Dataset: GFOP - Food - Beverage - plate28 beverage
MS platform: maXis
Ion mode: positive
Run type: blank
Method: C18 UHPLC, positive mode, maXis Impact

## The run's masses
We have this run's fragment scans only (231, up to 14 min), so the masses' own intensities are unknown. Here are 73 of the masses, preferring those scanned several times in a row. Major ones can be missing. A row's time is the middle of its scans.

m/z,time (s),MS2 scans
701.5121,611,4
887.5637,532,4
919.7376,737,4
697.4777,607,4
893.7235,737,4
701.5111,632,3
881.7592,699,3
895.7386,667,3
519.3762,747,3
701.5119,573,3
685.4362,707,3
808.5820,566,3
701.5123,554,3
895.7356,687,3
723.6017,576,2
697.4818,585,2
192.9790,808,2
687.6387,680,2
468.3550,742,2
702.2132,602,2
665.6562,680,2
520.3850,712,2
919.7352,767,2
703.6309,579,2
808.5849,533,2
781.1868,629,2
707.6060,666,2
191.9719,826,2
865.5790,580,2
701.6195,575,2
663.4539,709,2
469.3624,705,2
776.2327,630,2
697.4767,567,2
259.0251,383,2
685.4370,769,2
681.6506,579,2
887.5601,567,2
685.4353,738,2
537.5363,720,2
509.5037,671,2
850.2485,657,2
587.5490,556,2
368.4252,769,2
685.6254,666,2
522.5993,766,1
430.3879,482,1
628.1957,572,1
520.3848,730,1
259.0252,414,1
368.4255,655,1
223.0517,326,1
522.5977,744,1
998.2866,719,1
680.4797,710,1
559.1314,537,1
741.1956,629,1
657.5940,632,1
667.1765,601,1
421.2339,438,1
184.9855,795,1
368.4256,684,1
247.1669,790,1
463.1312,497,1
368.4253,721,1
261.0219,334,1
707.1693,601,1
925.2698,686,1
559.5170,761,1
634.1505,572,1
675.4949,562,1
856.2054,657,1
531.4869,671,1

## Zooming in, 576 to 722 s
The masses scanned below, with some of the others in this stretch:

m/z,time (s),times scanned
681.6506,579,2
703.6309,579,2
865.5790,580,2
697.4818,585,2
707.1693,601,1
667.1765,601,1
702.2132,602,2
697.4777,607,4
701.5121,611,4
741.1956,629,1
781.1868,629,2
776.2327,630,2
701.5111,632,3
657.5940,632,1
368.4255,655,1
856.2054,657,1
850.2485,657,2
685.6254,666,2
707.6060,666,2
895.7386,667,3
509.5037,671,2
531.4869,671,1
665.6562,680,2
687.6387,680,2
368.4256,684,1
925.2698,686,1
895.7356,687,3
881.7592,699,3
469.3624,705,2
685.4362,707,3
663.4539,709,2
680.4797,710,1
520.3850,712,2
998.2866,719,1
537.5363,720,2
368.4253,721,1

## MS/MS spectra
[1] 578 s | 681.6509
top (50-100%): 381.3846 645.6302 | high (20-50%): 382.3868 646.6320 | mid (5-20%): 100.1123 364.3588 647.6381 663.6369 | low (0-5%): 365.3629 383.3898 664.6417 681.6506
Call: Tentatively CCCCCCC(O)CCCCCCCCCCC(=O)NCCCCCCNC(=O)CCCCCCCCCCC(O)CCCCCC or a related isomer (C42H84N2O4, [M+H]+). Confidence 0.51.
Annotated peaks: m/z 100.1123 C6H14N+ | m/z 364.3588 C24H46NO+ | m/z 381.3846 C24H49N2O+ | m/z 645.6302 C42H81N2O2+ (loss of 2 H2O) | m/z 663.6369 C42H83N2O3+ (loss of H2O) | m/z 681.6506 precursor

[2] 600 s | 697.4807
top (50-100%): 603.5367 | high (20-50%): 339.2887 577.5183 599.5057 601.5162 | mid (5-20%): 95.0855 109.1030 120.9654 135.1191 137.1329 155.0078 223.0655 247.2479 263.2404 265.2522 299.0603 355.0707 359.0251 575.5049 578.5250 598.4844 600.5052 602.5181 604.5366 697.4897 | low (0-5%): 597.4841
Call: Mass differences fit H3PO4 to 599.5057. Fragments with one fitting formula: 137.1329 C10H17+, 95.0855 C7H11+.

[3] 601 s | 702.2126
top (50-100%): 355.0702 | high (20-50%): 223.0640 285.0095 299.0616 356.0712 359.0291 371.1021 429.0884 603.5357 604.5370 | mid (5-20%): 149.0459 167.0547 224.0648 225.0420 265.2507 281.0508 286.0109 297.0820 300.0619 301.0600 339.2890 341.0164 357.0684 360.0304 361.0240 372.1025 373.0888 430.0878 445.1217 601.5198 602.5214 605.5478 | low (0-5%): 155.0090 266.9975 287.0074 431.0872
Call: Reads as siloxane background ion. Confidence 0.95.

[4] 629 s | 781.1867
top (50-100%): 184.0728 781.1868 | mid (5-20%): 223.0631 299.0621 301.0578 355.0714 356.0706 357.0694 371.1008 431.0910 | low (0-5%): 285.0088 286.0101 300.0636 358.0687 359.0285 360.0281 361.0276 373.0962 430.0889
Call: Reads as siloxane background ion. This scan alone may not settle the call. Confidence 0.93.

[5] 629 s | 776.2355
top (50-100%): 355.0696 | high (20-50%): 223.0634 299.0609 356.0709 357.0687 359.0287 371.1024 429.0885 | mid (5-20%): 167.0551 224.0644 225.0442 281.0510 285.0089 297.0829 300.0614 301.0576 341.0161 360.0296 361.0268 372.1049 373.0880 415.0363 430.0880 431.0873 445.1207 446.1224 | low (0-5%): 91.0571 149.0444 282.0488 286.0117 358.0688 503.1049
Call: Reads as siloxane background ion. Confidence 0.95.

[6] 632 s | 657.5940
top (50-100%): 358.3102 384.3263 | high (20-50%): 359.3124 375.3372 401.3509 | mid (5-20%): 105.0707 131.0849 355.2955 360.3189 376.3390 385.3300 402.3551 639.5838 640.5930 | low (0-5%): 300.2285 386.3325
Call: Tentative composition C42H77N2O3+. Confidence 0.61.
Annotated peaks: m/z 105.0707 C8H9+ | m/z 131.0849 C10H11+ | m/z 355.2955 C20H39N2O3+ | m/z 358.3102 C24H40NO+ | m/z 375.3372 C24H43N2O+ | m/z 384.3263 C26H42NO+ | m/z 401.3509 C26H45N2O+ | m/z 639.5838 C42H75N2O2+ (loss of H2O)

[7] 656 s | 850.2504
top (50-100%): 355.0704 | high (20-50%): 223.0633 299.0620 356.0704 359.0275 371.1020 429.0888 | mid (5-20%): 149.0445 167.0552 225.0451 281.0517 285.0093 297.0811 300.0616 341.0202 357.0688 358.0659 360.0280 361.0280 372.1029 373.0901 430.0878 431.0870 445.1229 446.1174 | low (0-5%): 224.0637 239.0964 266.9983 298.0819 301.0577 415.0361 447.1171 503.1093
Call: Reads as siloxane background ion. Confidence 0.95.

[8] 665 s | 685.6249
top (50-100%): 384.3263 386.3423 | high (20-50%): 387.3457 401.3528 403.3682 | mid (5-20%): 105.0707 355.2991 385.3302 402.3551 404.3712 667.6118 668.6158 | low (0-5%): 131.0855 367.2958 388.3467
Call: Tentative composition C44H81N2O3+. Confidence 0.59.
Annotated peaks: m/z 105.0707 C8H9+ | m/z 355.2991 C25H39O+ | m/z 384.3263 C26H42NO+ | m/z 386.3423 C26H44NO+ | m/z 401.3528 C26H45N2O+ | m/z 403.3682 C26H47N2O+ | m/z 667.6118 C44H79N2O2+ (loss of H2O)
Ranked candidates for C44H80N2O3 [M+H]+: CCCCCCCCCCCCCCCCCC(=O)NCc1cccc(CNC(=O)CCCCCCCCCCC(O)CCCCCC)c1 0.26 | not listed 0.74

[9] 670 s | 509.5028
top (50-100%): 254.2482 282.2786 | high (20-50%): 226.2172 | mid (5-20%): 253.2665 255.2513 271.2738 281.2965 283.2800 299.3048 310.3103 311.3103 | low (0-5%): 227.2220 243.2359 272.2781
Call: Tentatively N-[2-(tetradecanoylamino)ethyl]hexadecanamide, CCCCCCCCCCCCCCCC(=O)NCCNC(=O)CCCCCCCCCCCCC or a related isomer (C32H64N2O2, [M+H]+). Confidence 0.50.
Annotated peaks: m/z 226.2172 C14H28NO+ | m/z 254.2482 C16H32NO+ | m/z 271.2738 C16H35N2O+ | m/z 282.2786 C18H36NO+ | m/z 299.3048 C18H39N2O+ | m/z 310.3103 C20H40NO+

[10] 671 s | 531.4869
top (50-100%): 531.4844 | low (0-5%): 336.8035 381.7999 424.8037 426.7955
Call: Comes out with scan 9, and the two masses fit one molecule, C32H64N2O2, as [M+H]+ there and [M+Na]+ here. So this ion is probably C32H64N2NaO2+.

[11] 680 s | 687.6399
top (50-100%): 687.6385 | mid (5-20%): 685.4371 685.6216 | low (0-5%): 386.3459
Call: The ion is C42H84N2NaO3+. Another ion of the same compound would help confirm this.

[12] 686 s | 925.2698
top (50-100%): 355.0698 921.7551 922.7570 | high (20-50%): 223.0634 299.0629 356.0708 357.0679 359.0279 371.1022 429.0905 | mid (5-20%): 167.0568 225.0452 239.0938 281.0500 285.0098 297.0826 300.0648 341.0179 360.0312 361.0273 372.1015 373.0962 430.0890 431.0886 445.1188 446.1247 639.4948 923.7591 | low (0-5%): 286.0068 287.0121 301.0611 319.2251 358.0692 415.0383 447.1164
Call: Reads as siloxane background ion. Confidence 0.95.

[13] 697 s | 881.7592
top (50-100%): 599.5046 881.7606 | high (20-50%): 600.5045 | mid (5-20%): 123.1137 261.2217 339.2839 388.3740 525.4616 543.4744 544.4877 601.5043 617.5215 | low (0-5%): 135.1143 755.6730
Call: Tentative composition C57H101O6+. This spectrum alone may not be enough to confirm it. Confidence 0.73.
Annotated peaks: m/z 261.2217 C18H29O+ | m/z 599.5046 C39H67O4+ | m/z 881.7606 precursor

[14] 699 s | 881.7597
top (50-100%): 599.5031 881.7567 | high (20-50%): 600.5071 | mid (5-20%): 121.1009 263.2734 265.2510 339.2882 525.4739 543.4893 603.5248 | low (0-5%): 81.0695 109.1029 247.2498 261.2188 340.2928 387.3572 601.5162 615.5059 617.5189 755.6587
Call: Ion C57H101O6+, likely [M+H]+ of C57H100O6; structure open. This scan alone may not settle the call. Confidence 0.89.
Annotated peaks: m/z 81.0695 C6H9+ | m/z 121.1009 C9H13+ | m/z 263.2734 C19H35+ | m/z 339.2882 C21H39O3+ | m/z 599.5031 C39H67O4+ | m/z 881.7567 precursor

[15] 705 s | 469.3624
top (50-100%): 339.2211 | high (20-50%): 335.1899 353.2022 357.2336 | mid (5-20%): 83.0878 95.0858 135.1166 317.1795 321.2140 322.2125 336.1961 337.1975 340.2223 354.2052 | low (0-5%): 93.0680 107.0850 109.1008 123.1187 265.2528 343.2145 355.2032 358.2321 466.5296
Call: Fragments with one fitting formula: 135.1166 C10H15+, 95.0858 C7H11+.

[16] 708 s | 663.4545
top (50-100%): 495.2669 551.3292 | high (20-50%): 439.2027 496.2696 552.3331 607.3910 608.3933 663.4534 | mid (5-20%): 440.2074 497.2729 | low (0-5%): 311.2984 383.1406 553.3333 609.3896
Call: Neutral formula C42H63O4P ([M+H]+); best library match Tris(2,4-di-tert-butylphenyl)phosphate, SMILES CC(C)(C)c1ccc(OP(=O)(Oc2ccc(C(C)(C)C)cc2C(C)(C)C)Oc2ccc(C(C)(C)C)cc2C(C)(C)C)c(C(C)(C)C)c1.
Annotated peaks: m/z 383.1406 C22H24O4P+ | m/z 439.2027 C26H32O4P+ | m/z 495.2669 C30H40O4P+ | m/z 551.3292 C34H48O4P+ | m/z 607.3910 C38H56O4P+ (loss of C4H8) | m/z 663.4534 precursor

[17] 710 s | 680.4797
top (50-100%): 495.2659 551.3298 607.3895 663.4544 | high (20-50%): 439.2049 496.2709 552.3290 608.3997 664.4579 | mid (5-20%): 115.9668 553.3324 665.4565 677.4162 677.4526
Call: Appears at about the same time as scan 16, and together they fit one molecule, C42H63O4P, as [M+H]+ there and [M+NH4]+ here. [M+NH4]+ of C42H63O4P, probably Tris(2,4-di-tert-butylphenyl)phosphate, CC(C)(C)c1ccc(OP(=O)(Oc2ccc(C(C)(C)C)cc2C(C)(C)C)Oc2ccc(C(C)(C)C)cc2C(C)(C)C)c(C(C)(C)C)c1. Confidence 0.83.
Annotated peaks: m/z 439.2049 C26H32O4P+ | m/z 495.2659 C30H40O4P+ | m/z 551.3298 C34H48O4P+ | m/z 607.3895 C38H56O4P+ (loss of C4H11N) | m/z 608.3997 C38H57O4P+• | m/z 663.4544 C42H64O4P+ (loss of NH3)
Ranked candidates for C42H63O4P [M+NH4]+: Tris(2,4-di-tert-butylphenyl)phosphate, CC(C)(C)c1ccc(OP(=O)(Oc2ccc(C(C)(C)C)cc2C(C)(C)C)Oc2ccc(C(C)(C)C)cc2C(C)(C)C)c(C(C)(C)C)c1 0.83 | not listed 0.17

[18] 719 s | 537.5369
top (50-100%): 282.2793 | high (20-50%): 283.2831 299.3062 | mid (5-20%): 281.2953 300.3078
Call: Tentatively N-[2-(hexadecanoylamino)ethyl]hexadecanamide, CCCCCCCCCCCCCCCC(=O)NCCNC(=O)CCCCCCCCCCCCCCC or a related isomer (C34H68N2O2, [M+H]+). Confidence 0.68. Class: Fatty Acyls.
Annotated peaks: m/z 281.2953 C18H37N2+ | m/z 282.2793 C18H36NO+ | m/z 299.3062 C18H39N2O+

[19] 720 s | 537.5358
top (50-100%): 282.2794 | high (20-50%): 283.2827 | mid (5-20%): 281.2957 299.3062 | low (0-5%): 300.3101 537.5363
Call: Tentatively N-[2-(hexadecanoylamino)ethyl]hexadecanamide, CCCCCCCCCCCCCCCC(=O)NCCNC(=O)CCCCCCCCCCCCCCC or a related isomer (C34H68N2O2, [M+H]+). Confidence 0.68. Class: Fatty Acyls.
Annotated peaks: m/z 281.2957 C18H37N2+ | m/z 282.2794 C18H36NO+ | m/z 299.3062 C18H39N2O+ | m/z 537.5363 precursor

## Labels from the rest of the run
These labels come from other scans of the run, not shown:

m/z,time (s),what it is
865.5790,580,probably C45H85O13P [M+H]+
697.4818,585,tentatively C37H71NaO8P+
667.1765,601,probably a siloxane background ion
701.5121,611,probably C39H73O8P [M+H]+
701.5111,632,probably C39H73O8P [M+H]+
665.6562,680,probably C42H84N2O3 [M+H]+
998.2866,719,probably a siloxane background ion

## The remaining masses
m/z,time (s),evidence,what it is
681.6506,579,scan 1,"tentatively CCCCCCC(O)CCCCCCCCCCC(=O)NCCCCCCNC(=O)CCCCCCCCCCC(O)CCCCCC or an isomer, C42H84N2O4 [M+H]+, usually a lab contaminant"
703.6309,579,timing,"probably [M+Na]+ of the molecule that gives 681.6506 (C42H84N2O4), usually a lab contaminant"
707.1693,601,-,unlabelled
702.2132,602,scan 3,probably a siloxane background ion
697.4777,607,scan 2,unlabelled
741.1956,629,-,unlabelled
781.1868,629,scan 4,probably a siloxane background ion
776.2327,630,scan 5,probably a siloxane background ion
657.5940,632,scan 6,tentatively C42H77N2O3+
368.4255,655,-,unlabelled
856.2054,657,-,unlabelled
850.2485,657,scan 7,probably a siloxane background ion
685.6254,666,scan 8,tentatively C44H81N2O3+
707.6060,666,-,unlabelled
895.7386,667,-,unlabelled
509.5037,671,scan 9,"tentatively N-[2-(tetradecanoylamino)ethyl]hexadecanamide or an isomer, C32H64N2O2 [M+H]+, usually a lab contaminant"
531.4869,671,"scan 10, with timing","probably [M+Na]+ of the molecule that gives 509.5037 (C32H64N2O2), usually a lab contaminant"
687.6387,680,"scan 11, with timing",probably [M+Na]+ of the molecule that gives 665.6562 (C42H84N2O3)
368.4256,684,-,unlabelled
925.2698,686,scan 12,probably a siloxane background ion
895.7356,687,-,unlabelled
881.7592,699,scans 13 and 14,probably C57H100O6 [M+H]+
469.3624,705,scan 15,unlabelled
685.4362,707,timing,"probably [M+Na]+ of the molecule that gives 663.4539 (putatively Tris(2,4-di-tert-butylphenyl)phosphate), usually a lab contaminant"
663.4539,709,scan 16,"putatively Tris(2,4-di-tert-butylphenyl)phosphate, C42H63O4P [M+H]+, usually a lab contaminant"
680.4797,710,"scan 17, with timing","probably [M+NH4]+ of the molecule that gives 663.4539 (putatively Tris(2,4-di-tert-butylphenyl)phosphate), usually a lab contaminant"
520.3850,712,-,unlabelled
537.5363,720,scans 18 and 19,"tentatively N-[2-(hexadecanoylamino)ethyl]hexadecanamide or an isomer, C34H68N2O2 [M+H]+, usually a lab contaminant"
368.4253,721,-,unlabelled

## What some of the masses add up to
- At 579 s, 2 masses probably come from one molecule, tentatively CCCCCCC(O)CCCCCCCCCCC(=O)NCCCCCCNC(=O)CCCCCCCCCCC(O)CCCCCC or an isomer (C42H84N2O4), usually a lab contaminant: 681.6506 [M+H]+ and 703.6309 [M+Na]+.
- At 671 s, 2 masses probably come from one molecule, tentatively N-[2-(tetradecanoylamino)ethyl]hexadecanamide or an isomer (C32H64N2O2), usually a lab contaminant: 509.5037 [M+H]+ and 531.4869 [M+Na]+.
- At 680 s, 2 masses probably come from one molecule, C42H84N2O3: 665.6562 [M+H]+ and 687.6387 [M+Na]+.
- At 709 s, 3 masses probably come from one molecule, putatively Tris(2,4-di-tert-butylphenyl)phosphate (C42H63O4P), usually a lab contaminant: 663.4539 [M+H]+, 685.4362 [M+Na]+ and 680.4797 [M+NH4]+.